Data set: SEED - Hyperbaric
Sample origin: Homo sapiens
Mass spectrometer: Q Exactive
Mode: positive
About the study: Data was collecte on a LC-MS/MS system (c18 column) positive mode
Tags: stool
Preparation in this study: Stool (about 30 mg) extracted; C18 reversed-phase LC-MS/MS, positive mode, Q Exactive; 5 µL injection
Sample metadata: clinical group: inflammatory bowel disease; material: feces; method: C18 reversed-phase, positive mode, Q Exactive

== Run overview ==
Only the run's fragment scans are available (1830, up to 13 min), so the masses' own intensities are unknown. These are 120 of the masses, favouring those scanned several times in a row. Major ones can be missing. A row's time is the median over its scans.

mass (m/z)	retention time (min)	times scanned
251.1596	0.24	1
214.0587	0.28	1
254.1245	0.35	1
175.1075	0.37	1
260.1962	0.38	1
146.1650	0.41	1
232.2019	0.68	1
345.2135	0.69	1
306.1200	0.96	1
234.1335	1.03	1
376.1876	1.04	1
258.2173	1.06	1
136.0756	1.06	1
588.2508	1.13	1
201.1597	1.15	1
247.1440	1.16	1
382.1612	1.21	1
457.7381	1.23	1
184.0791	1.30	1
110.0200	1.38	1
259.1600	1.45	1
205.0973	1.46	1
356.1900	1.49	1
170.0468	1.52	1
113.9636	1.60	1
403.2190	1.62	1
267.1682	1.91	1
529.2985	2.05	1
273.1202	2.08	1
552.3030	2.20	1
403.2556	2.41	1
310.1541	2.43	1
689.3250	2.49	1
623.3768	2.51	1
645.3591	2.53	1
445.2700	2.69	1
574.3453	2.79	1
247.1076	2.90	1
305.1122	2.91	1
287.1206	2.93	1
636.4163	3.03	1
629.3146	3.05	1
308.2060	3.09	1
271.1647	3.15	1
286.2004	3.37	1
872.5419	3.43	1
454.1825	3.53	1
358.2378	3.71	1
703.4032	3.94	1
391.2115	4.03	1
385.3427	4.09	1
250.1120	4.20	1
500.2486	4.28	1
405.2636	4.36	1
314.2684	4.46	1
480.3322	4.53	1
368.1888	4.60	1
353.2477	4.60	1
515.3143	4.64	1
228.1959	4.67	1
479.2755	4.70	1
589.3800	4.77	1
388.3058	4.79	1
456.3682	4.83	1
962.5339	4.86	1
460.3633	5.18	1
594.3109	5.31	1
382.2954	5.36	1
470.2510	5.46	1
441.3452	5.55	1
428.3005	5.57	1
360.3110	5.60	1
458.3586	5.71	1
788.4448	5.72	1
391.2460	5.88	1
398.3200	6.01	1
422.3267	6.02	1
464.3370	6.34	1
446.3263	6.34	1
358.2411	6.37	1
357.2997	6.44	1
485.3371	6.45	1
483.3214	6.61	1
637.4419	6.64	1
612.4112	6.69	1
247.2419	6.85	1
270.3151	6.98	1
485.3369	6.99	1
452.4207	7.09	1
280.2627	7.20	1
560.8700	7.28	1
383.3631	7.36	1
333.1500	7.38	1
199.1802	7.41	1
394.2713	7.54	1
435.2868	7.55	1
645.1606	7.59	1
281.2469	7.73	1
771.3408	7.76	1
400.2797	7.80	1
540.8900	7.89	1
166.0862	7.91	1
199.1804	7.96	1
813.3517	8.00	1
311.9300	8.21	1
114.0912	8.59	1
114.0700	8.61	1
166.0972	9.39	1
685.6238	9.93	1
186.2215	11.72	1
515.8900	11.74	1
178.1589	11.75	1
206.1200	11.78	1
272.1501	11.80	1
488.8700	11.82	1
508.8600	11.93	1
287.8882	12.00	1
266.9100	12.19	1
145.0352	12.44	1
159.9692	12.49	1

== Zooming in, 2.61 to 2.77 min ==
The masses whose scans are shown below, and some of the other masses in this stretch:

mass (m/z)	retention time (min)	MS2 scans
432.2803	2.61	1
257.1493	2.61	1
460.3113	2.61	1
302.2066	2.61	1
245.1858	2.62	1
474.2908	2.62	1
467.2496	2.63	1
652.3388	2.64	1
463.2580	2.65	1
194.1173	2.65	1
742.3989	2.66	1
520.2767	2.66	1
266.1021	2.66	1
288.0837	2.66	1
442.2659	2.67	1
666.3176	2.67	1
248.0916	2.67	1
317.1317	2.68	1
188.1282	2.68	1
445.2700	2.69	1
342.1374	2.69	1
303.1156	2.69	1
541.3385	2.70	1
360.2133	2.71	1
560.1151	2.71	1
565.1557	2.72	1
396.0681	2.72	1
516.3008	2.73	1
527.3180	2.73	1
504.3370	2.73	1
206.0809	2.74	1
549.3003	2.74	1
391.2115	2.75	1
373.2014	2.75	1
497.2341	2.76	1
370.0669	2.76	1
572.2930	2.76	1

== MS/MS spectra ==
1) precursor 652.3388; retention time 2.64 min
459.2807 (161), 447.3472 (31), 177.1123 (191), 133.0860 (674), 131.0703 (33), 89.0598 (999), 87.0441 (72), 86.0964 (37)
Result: Ion C26H54NO17+, likely [M+NH4]+ of C26H50O17; structure open. Likely class: Organooxygen compounds.
Peak assignments: 87.0441 = C4H7O2+; 89.0598 = C4H9O2+; 133.0860 = C6H13O3+; 177.1123 = C8H17O4+; 459.2807 = C20H43O11+
Candidates for C26H50O17 [M+NH4]+, with the chance of each: 0.15 O=C(O)C1OC(OCCOCCOCCOCCOCCOCCOCCOCCOCCOCCO)C(O)C(O)C1O (in silico); 0.85 not listed

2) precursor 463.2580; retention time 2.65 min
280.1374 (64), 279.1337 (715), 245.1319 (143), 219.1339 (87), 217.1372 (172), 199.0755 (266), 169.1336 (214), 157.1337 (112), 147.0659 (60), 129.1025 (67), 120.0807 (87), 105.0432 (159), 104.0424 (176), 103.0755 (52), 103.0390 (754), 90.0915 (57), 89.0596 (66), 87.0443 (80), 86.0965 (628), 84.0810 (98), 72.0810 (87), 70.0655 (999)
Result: Ranked ion formulas (unconfirmed): C28H35N2O4+, score 0.09. Low-mass fragments fit 169.1336 C9H17N2O+, 157.1337 C8H17N2O+, 129.1025 C6H13N2O+, 120.0807 C8H10N+, 103.0755 C5H11O2+, 103.0390 C4H7O3+, 90.0915 C4H12NO+, 89.0596 C4H9O2+, 87.0443 C4H7O2+, 86.0965 C5H12N+, 84.0810 C5H10N+, 72.0810 C4H10N+, 70.0655 C4H8N+.

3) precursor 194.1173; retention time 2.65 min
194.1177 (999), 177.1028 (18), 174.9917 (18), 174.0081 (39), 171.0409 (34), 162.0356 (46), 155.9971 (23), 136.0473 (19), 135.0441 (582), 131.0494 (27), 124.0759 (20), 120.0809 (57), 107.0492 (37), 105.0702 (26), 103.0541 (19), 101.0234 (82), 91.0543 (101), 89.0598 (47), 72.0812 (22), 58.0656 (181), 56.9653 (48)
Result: Ion C11H16NO2+, likely [M+H]+ of C11H15NO2; structure open.
Peak assignments: 58.0656 = C3H8N+; 91.0543 = C7H7+; 105.0702 = C8H9+; 107.0492 = C7H7O+; 120.0809 = C8H10N+; 131.0494 = C9H7O+; 135.0441 = C8H7O2+; 194.1177 = C11H16NO2+ precursor

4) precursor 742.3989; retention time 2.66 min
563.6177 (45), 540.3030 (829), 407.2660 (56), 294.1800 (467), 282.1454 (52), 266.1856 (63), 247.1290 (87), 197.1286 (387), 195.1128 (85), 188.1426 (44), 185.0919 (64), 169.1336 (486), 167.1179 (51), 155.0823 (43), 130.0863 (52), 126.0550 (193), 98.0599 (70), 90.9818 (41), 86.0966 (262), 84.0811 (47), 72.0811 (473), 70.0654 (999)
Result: Formula only (level 4): C40H49F2N9O3, [M+H]+.
Peak assignments: 70.0654 = C4H8N+; 72.0811 = C4H10N+; 84.0811 = C5H10N+; 86.0966 = C5H12N+; 90.9818 = C2FO3+; 98.0599 = C5H8NO+; 126.0550 = C6H8NO2+; 130.0863 = C6H12NO2+; 167.1179 = C9H15N2O+; 169.1336 = C9H17N2O+; 185.0919 = C8H13N2O3+; 188.1426 = C13H18N+; 195.1128 = C10H15N2O2+; 197.1286 = C10H17N2O2+; 247.1290 = C16H17F2+; 282.1454 = C14H16N7+; 407.2660 = C22H31N8+

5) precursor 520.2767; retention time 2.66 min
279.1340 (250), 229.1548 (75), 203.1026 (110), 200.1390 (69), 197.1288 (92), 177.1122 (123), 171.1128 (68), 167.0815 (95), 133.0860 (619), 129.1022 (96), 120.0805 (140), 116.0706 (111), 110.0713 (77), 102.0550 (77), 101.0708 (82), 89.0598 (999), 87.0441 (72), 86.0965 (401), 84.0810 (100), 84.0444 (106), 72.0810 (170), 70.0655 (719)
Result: Best ion formula, uncertain: C25H38N5O7+.
Peak assignments: 70.0655 = C4H8N+; 72.0810 = C4H10N+; 84.0444 = C4H6NO+; 84.0810 = C5H10N+; 86.0965 = C5H12N+; 87.0441 = C4H7O2+; 101.0708 = C4H9N2O+; 102.0550 = C4H8NO2+; 110.0713 = C5H8N3+; 116.0706 = C5H10NO2+; 120.0805 = C8H10N+; 129.1022 = C6H13N2O+; 167.0815 = C8H11N2O2+; 171.1128 = C8H15N2O2+; 197.1288 = C10H17N2O2+; 200.1390 = C9H18N3O2+; 203.1026 = C8H15N2O4+; 229.1548 = C11H21N2O3+; 279.1340 = C14H19N2O4+

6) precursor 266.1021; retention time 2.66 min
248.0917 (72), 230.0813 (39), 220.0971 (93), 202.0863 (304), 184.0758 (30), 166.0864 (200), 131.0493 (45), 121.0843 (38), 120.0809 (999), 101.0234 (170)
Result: [M+H]+ of C13H15NO5, probably N-succinyl-phenylalanine, O=C(O)CCC(=O)NC(Cc1ccccc1)C(=O)O.
Peak assignments: 101.0234 = C4H5O3+; 120.0809 = C8H10N+ phenylalanine immonium; 131.0493 = C9H7O+; 166.0864 = C9H12NO2+; 202.0863 = C12H12NO2+; 220.0971 = C12H14NO3+; 248.0917 = C13H14NO4+
Candidates for C13H15NO5 [M+H]+, with the chance of each: 0.74 N-succinyl-phenylalanine, O=C(O)CCC(=O)NC(Cc1ccccc1)C(=O)O; 0.26 not listed

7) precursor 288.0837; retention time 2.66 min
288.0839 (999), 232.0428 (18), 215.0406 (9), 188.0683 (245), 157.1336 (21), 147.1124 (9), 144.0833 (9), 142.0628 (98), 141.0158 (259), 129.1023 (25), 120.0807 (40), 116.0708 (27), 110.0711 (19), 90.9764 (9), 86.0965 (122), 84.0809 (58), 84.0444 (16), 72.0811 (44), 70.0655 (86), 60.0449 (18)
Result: Comes out with scan 6, and the two masses fit one molecule, C13H15NO5, as [M+H]+ there and [M+Na]+ here. Tentatively N-succinyl-phenylalanine, O=C(O)CCC(=O)NC(Cc1ccccc1)C(=O)O (C13H15NO5, [M+Na]+). Likely class: Carboxylic acids and derivatives. This ion alone may not settle the call.
Peak assignments: 60.0449 = C2H6NO+; 70.0655 = C4H8N+; 72.0811 = C4H10N+; 84.0444 = C4H6NO+; 84.0809 = C5H10N+; 86.0965 = C5H12N+; 116.0708 = C5H10NO2+; 120.0807 = C8H10N+; 141.0158 = C4H6NaO4+; 142.0628 = C8H9NNa+; 188.0683 = C9H11NNaO2+; 288.0839 = C13H15NNaO5+ precursor

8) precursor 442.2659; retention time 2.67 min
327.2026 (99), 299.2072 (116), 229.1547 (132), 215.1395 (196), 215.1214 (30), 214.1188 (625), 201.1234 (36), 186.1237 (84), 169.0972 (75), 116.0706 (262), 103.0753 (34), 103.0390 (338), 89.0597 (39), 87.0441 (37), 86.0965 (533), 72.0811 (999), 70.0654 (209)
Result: Ion C20H36N5O6+, likely [M+H]+ of C20H35N5O6; structure open.
Peak assignments: 70.0654 = C4H8N+; 72.0811 = C4H10N+; 86.0965 = C5H12N+; 103.0390 = C4H7O3+; 116.0706 = C5H10NO2+; 169.0972 = C8H13N2O2+; 186.1237 = C8H16N3O2+; 214.1188 = C9H16N3O3+; 215.1395 = C10H19N2O3+; 229.1547 = C11H21N2O3+; 299.2072 = C14H27N4O3+; 327.2026 = C15H27N4O4+

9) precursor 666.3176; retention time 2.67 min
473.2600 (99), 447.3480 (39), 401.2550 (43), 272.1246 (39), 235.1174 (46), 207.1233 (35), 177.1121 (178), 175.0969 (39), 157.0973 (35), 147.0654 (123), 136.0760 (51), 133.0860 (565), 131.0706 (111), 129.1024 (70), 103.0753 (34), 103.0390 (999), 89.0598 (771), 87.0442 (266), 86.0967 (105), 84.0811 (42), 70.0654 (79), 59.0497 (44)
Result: Ion C26H52NO18+, likely [M+NH4]+ of C26H48O18; structure open. Likely class: Organooxygen compounds.
Peak assignments: 59.0497 = C3H7O+; 87.0442 = C4H7O2+; 89.0598 = C4H9O2+; 103.0390 = C4H7O3+; 131.0706 = C6H11O3+; 133.0860 = C6H13O3+; 147.0654 = C6H11O4+; 177.1121 = C8H17O4+; 235.1174 = C10H19O6+; 473.2600 = C20H41O12+
Candidates for C26H48O18 [M+NH4]+, with the chance of each: 0.09 O=C(COCCOCCOCCOCCOCCOCCOCCOCCOCCO)OC1OC(C(=O)O)C(O)C(O)C1O (in silico); 0.04 O=C(O)COCCOCCOCCOCCOCCOCCOCCOCCOCCOC1OC(C(=O)O)C(O)C(O)C1O (in silico); 0.87 not listed

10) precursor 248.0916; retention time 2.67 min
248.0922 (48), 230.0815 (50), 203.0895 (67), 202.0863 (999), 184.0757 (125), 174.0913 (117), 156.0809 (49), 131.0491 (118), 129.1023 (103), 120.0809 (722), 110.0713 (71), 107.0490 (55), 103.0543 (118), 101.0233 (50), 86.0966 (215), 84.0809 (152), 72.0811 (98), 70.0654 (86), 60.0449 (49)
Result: Appears at about the same time as scan 6, and together they fit one molecule, C13H15NO5, as [M+H]+ there and [M+H-H2O]+ here. Tentatively N-succinyl-phenylalanine, O=C(O)CCC(=O)NC(Cc1ccccc1)C(=O)O (C13H15NO5, [M+H-H2O]+).
Peak assignments: 60.0449 = C2H6NO+; 70.0654 = C4H8N+; 84.0809 = C5H10N+; 101.0233 = C4H5O3+; 103.0543 = C8H7+; 107.0490 = C7H7O+; 120.0809 = C8H10N+; 131.0491 = C9H7O+; 156.0809 = C11H10N+; 174.0913 = C11H12NO+; 184.0757 = C12H10NO+; 202.0863 = C12H12NO2+; 230.0815 = C13H12NO3+; 248.0922 = C13H14NO4+ precursor
Candidates, with the chance of each: 0.51 N-succinyl-phenylalanine, O=C(O)CCC(=O)NC(Cc1ccccc1)C(=O)O as [M+H-H2O]+; 0.10 2-(2,5-dioxopyrrolidin-1-yl)-3-phenylpropanoic acid, O=C(O)C(Cc1ccccc1)N1C(=O)CCC1=O as [M+H]+; 0.39 not listed

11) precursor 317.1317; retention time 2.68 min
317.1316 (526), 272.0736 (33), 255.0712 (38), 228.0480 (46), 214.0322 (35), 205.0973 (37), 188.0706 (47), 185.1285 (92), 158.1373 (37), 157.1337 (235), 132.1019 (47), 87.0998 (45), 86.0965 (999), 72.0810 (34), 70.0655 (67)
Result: Ion C17H21N2O2S+, likely [M+H]+ of C17H20N2O2S; structure open.
Peak assignments: 70.0655 = C4H8N+; 86.0965 = C5H12N+; 132.1019 = C6H14NO2+; 185.1285 = C9H17N2O2+; 188.0706 = C11H10NO2+; 228.0480 = C13H10NOS+; 317.1316 = C17H21N2O2S+ precursor
Candidates for C17H20N2O2S [M+H]+, with the chance of each: 0.39 Dioxopromethazine, CC(CN1c2ccccc2S(=O)(=O)c2ccccc21)N(C)C; 0.61 not listed

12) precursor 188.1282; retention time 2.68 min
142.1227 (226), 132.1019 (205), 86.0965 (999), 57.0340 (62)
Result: Ion C9H18NO3+, likely [M+H]+ of C9H17NO3; structure open.
Peak assignments: 57.0340 = C3H5O+; 86.0965 = C5H12N+; 132.1019 = C6H14NO2+; 142.1227 = C8H16NO+
Candidates for C9H17NO3 [M+H]+, with the chance of each: 0.22 4-methyl-2-(propanoylamino)pentanoic acid, CCC(=O)NC(CC(C)C)C(=O)O; 0.78 not listed

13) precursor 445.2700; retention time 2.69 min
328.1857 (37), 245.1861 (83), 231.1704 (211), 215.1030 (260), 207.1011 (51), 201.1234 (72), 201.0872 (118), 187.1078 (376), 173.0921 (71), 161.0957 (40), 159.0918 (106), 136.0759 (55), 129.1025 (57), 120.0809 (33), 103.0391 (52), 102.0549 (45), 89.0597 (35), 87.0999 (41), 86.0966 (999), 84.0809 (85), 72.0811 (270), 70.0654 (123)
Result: Ranked ion formulas (unconfirmed): C25H37N2O5+, score 0.62. If C25H37N2O5+: peaks explained: 245.1861 C12H25N2O3+, 231.1704 C11H23N2O3+, 215.1030 C9H15N2O4+, 207.1011 C12H15O3+, 201.1234 C9H17N2O3+, 201.0872 C8H13N2O4+, 187.1078 C8H15N2O3+, 173.0921 C7H13N2O3+, 161.0957 C11H13O+, 159.0918 C10H11N2+, 136.0759 C8H10NO+, 129.1025 C6H13N2O+, 103.0391 C4H7O3+, 102.0549 C4H8NO2+, 86.0966 C5H12N+, 84.0809 C5H10N+, 72.0811 C4H10N+, 70.0654 C4H8N+.

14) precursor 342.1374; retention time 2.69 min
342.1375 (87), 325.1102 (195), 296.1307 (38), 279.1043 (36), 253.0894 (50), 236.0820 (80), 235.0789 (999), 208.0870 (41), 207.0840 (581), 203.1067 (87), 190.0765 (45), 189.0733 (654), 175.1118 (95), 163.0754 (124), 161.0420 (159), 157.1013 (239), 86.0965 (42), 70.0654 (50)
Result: Best ion formula, uncertain: C16H24NO5S+.
Peak assignments: 70.0654 = C4H8N+; 86.0965 = C5H12N+; 157.1013 = C12H13+; 161.0420 = C10H9S+; 163.0754 = C10H11O2+; 175.1118 = C12H15O+; 189.0733 = C12H13S+; 203.1067 = C13H15O2+; 207.0840 = C12H15OS+; 235.0789 = C13H15O2S+; 253.0894 = C13H17O3S+; 325.1102 = C16H21O5S+; 342.1375 = C16H24NO5S+ precursor

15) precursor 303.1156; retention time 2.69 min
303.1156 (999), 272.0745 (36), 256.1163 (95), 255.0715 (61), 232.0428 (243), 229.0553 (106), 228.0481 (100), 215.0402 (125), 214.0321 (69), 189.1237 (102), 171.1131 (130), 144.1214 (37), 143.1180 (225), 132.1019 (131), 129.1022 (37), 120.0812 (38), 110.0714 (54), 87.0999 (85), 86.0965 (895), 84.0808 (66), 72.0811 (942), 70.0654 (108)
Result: Ion C16H19N2O2S+, likely [M+H]+ of C16H18N2O2S; structure open.
Peak assignments: 70.0654 = C4H8N+; 72.0811 = C4H10N+; 84.0808 = C5H10N+; 86.0965 = C5H12N+; 120.0812 = C8H10N+; 132.1019 = C6H14NO2+; 171.1131 = C8H15N2O2+; 214.0321 = C12H8NOS+; 215.0402 = C12H9NOS+•; 228.0481 = C13H10NOS+; 229.0553 = C13H11NOS+•; 232.0428 = C12H10NO2S+; 303.1156 = C16H19N2O2S+ precursor

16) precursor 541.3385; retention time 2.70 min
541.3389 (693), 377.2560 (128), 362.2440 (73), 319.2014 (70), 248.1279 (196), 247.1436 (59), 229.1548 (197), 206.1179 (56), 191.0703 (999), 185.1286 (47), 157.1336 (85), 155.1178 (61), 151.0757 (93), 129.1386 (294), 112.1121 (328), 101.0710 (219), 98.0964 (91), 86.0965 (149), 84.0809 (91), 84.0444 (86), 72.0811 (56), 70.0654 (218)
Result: Ion C30H45N4O5+, likely [M+H]+ of C30H44N4O5; structure open.
Peak assignments: 70.0654 = C4H8N+; 72.0811 = C4H10N+; 84.0444 = C4H6NO+; 84.0809 = C5H10N+; 86.0965 = C5H12N+; 98.0964 = C6H12N+; 101.0710 = C4H9N2O+; 112.1121 = C7H14N+; 129.1386 = C7H17N2+; 151.0757 = C9H11O2+; 155.1178 = C8H15N2O+; 157.1336 = C8H17N2O+; 185.1286 = C9H17N2O2+; 191.0703 = C11H11O3+; 206.1179 = C12H16NO2+; 229.1548 = C11H21N2O3+; 247.1436 = C14H19N2O2+; 248.1279 = C14H18NO3+; 319.2014 = C18H27N2O3+; 362.2440 = C20H32N3O3+; 541.3389 = C30H45N4O5+ precursor

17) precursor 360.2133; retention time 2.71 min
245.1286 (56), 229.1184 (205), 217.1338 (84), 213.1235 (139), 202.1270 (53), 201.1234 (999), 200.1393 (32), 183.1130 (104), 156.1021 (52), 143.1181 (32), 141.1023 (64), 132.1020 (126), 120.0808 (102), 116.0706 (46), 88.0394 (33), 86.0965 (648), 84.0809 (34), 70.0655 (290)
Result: Ion C16H30N3O6+, likely [M+H]+ of C16H29N3O6; structure open.
Peak assignments: 70.0655 = C4H8N+; 86.0965 = C5H12N+; 116.0706 = C5H10NO2+; 120.0808 = C8H10N+; 132.1020 = C6H14NO2+; 141.1023 = C7H13N2O+; 156.1021 = C8H14NO2+; 183.1130 = C9H15N2O2+; 201.1234 = C9H17N2O3+; 213.1235 = C10H17N2O3+; 217.1338 = C13H17N2O+; 229.1184 = C10H17N2O4+; 245.1286 = C14H17N2O2+
Candidates for C16H29N3O6 [M+H]+, with the chance of each: 0.13 Ile-Asp-Ile, CCC(C)C(N)C(=O)NC(CC(=O)O)C(=O)NC(C(=O)O)C(C)CC; 0.08 Leu-Asp-Ile, CCC(C)C(NC(=O)C(CC(=O)O)NC(=O)C(N)CC(C)C)C(=O)O; 0.06 Ile-Asp-Leu, CCC(C)C(N)C(=O)NC(CC(=O)O)C(=O)NC(CC(C)C)C(=O)O; 0.06 Leu-Asp-Leu, CC(C)CC(N)C(=O)NC(CC(=O)O)C(=O)NC(CC(C)C)C(=O)O; 0.67 not listed

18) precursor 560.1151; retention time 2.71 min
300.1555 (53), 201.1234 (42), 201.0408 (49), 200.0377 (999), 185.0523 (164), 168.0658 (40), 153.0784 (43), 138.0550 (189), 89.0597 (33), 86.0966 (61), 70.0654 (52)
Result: Best ion formula, uncertain: C22H24F2N3O10S+.
Peak assignments: 70.0654 = C4H8N+; 86.0966 = C5H12N+; 138.0550 = C7H8NO2+; 185.0523 = C8H7F2N2O+; 200.0377 = C8H10NO3S+; 201.1234 = C9H17N2O3+

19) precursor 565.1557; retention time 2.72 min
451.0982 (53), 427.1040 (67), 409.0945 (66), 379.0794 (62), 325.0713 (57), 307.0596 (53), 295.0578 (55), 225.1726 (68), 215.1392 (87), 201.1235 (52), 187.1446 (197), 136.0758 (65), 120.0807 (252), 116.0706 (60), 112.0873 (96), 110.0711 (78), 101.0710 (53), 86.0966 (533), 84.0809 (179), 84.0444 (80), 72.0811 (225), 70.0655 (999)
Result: Low-mass fragments fit 136.0758 C8H10NO+, 120.0807 C8H10N+, 116.0706 C5H10NO2+, 112.0873 C5H10N3+, 110.0711 C5H8N3+, 101.0710 C4H9N2O+, 86.0966 C5H12N+, 84.0809 C5H10N+, 84.0444 C4H6NO+, 72.0811 C4H10N+, 70.0655 C4H8N+.

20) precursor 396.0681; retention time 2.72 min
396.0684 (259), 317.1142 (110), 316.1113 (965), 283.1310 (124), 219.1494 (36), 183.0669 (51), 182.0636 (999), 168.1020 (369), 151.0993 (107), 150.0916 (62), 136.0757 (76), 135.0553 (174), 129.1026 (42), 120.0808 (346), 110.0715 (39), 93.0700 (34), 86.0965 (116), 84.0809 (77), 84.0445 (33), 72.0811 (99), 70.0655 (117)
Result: Ion C16H18N3O5S2+, likely [M+H]+ of C16H17N3O5S2; structure open.
Peak assignments: 70.0655 = C4H8N+; 72.0811 = C4H10N+; 84.0809 = C5H10N+; 86.0965 = C5H12N+; 120.0808 = C8H10N+; 129.1026 = C6H13N2O+; 135.0553 = C7H7N2O+; 136.0757 = C8H10NO+; 150.0916 = C9H12NO+; 151.0993 = C9H13NO+•; 168.1020 = C9H14NO2+; 182.0636 = C9H12NOS+; 283.1310 = C16H17N3O2+•; 316.1113 = C16H18N3O2S+; 396.0684 = C16H18N3O5S2+ precursor
Candidates for C16H17N3O5S2 [M+H]+, with the chance of each: 0.22 COc1c(C)cnc(CSc2nc3ccc(OS(=O)(=O)O)cc3[nH]2)c1C (in silico); 0.78 not listed

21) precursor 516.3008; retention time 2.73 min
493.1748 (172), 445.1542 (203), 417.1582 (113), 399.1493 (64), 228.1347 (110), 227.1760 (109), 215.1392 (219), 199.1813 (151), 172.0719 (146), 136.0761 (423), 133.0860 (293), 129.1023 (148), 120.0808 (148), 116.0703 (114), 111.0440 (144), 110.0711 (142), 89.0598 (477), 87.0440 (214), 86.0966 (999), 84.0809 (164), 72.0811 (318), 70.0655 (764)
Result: Ranked ion formulas (unconfirmed): C23H42N5O8+, score 0.12. Low-mass fragments fit 172.0719 C6H10N3O3+, 136.0761 C8H10NO+, 133.0860 C6H13O3+, 129.1023 C6H13N2O+, 120.0808 C8H10N+, 116.0703 C5H10NO2+, 111.0440 C6H7O2+, 110.0711 C5H8N3+, 89.0598 C4H9O2+, 87.0440 C4H7O2+, 86.0966 C5H12N+, 84.0809 C5H10N+, 72.0811 C4H10N+, 70.0655 C4H8N+.

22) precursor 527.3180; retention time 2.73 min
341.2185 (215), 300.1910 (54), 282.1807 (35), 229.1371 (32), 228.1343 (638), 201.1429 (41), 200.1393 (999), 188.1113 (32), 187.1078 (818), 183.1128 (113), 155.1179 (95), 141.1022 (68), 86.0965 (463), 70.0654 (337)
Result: Ion C24H43N6O7+, likely [M+H]+ of C24H42N6O7; structure open. Likely class: Polypeptides.
Peak assignments: 70.0654 = C4H8N+; 86.0965 = C5H12N+; 141.1022 = C7H13N2O+; 155.1179 = C8H15N2O+; 183.1128 = C9H15N2O2+; 187.1078 = C8H15N2O3+; 200.1393 = C9H18N3O2+; 228.1343 = C10H18N3O3+; 300.1910 = C14H26N3O4+; 341.2185 = C16H29N4O4+

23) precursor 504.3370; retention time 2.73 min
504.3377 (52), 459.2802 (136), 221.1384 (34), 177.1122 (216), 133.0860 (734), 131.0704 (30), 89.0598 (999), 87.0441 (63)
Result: Tentatively CCOCCOCCOCCOCCOCCOCCOCCOCCOCCOCCO (C22H46O11, [M+NH4]+).
Peak assignments: 87.0441 = C4H7O2+; 89.0598 = C4H9O2+; 133.0860 = C6H13O3+; 177.1122 = C8H17O4+; 459.2802 = C20H43O11+; 504.3377 = C22H50NO11+ precursor
Candidates for C22H46O11 [M+NH4]+, with the chance of each: 0.64 CCOCCOCCOCCOCCOCCOCCOCCOCCOCCOCCO; 0.03 OCCOCCOCCOCCOCCCCOCCOCCOCCOCCOCCO; 0.33 not listed

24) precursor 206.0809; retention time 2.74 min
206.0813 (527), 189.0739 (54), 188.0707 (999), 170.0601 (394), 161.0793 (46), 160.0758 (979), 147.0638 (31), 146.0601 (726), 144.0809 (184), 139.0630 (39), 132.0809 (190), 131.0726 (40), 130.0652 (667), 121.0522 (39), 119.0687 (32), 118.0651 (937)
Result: [M+H]+ of Indolelactic acid (C11H11NO3); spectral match. O=C(O)C(O)Cc1c[nH]c2ccccc12.
Peak assignments: 118.0651 = C8H8N+; 130.0652 = C9H8N+ indolylmethyl (quinolinium); 132.0809 = C9H10N+; 144.0809 = C10H10N+; 146.0601 = C9H8NO+; 160.0758 = C10H10NO+; 170.0601 = C11H8NO+; 188.0707 = C11H10NO2+; 206.0813 = C11H12NO3+ precursor

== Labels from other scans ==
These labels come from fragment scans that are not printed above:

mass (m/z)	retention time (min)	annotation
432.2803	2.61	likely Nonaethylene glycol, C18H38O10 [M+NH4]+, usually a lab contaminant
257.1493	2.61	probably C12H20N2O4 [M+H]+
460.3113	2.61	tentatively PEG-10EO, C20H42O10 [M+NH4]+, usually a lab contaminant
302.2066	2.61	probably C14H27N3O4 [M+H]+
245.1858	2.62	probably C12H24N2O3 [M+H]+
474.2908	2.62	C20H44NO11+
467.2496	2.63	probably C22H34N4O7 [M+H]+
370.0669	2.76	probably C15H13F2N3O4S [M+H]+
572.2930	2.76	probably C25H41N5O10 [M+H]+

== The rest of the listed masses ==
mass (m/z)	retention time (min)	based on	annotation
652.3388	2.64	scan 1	probably C26H50O17 [M+NH4]+
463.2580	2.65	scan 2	unknown
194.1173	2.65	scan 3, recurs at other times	probably C11H15NO2 [M+H]+ (perhaps background, or a peak's tail)
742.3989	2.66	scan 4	probably C40H49F2N9O3 [M+H]+
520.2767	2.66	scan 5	tentatively C25H38N5O7+
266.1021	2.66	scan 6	likely N-succinyl-phenylalanine, C13H15NO5 [M+H]+
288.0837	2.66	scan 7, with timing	probably [M+Na]+ of the molecule that gives 266.1021 (likely N-succinyl-phenylalanine)
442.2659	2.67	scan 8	probably C20H35N5O6 [M+H]+
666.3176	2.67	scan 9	probably C26H48O18 [M+NH4]+
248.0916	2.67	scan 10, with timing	probably [M+H-H2O]+ of the molecule that gives 266.1021 (likely N-succinyl-phenylalanine)
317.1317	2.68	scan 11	probably C17H20N2O2S [M+H]+
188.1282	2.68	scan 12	probably C9H17NO3 [M+H]+
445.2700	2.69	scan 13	unknown
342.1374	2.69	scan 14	tentatively C16H24NO5S+
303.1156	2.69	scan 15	probably C16H18N2O2S [M+H]+
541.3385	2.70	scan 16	probably C30H44N4O5 [M+H]+
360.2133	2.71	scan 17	probably C16H29N3O6 [M+H]+
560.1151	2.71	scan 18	tentatively C22H24F2N3O10S+
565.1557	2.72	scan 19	unknown
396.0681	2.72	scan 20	probably C16H17N3O5S2 [M+H]+
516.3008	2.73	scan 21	unknown
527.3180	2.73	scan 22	probably C24H42N6O7 [M+H]+
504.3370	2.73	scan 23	tentatively CCOCCOCCOCCOCCOCCOCCOCCOCCOCCOCCO, C22H46O11 [M+NH4]+, usually a lab contaminant
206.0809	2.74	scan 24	putatively Indolelactic acid, C11H11NO3 [M+H]+
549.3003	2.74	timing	probably [M+Na]+ of the molecule that gives 527.3180 (C24H42N6O7)
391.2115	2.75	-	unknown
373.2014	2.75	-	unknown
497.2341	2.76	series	probably an ethoxylated polymer, in a series 44.026 Da apart in neutral mass

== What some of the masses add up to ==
- At 2.66 min, 3 masses probably come from one molecule, likely N-succinyl-phenylalanine (C13H15NO5): 266.1021 [M+H]+, 288.0837 [M+Na]+ and 248.0916 [M+H-H2O]+.
- At 2.73 min, 2 masses probably come from one molecule, C24H42N6O7: 527.3180 [M+H]+ and 549.3003 [M+Na]+.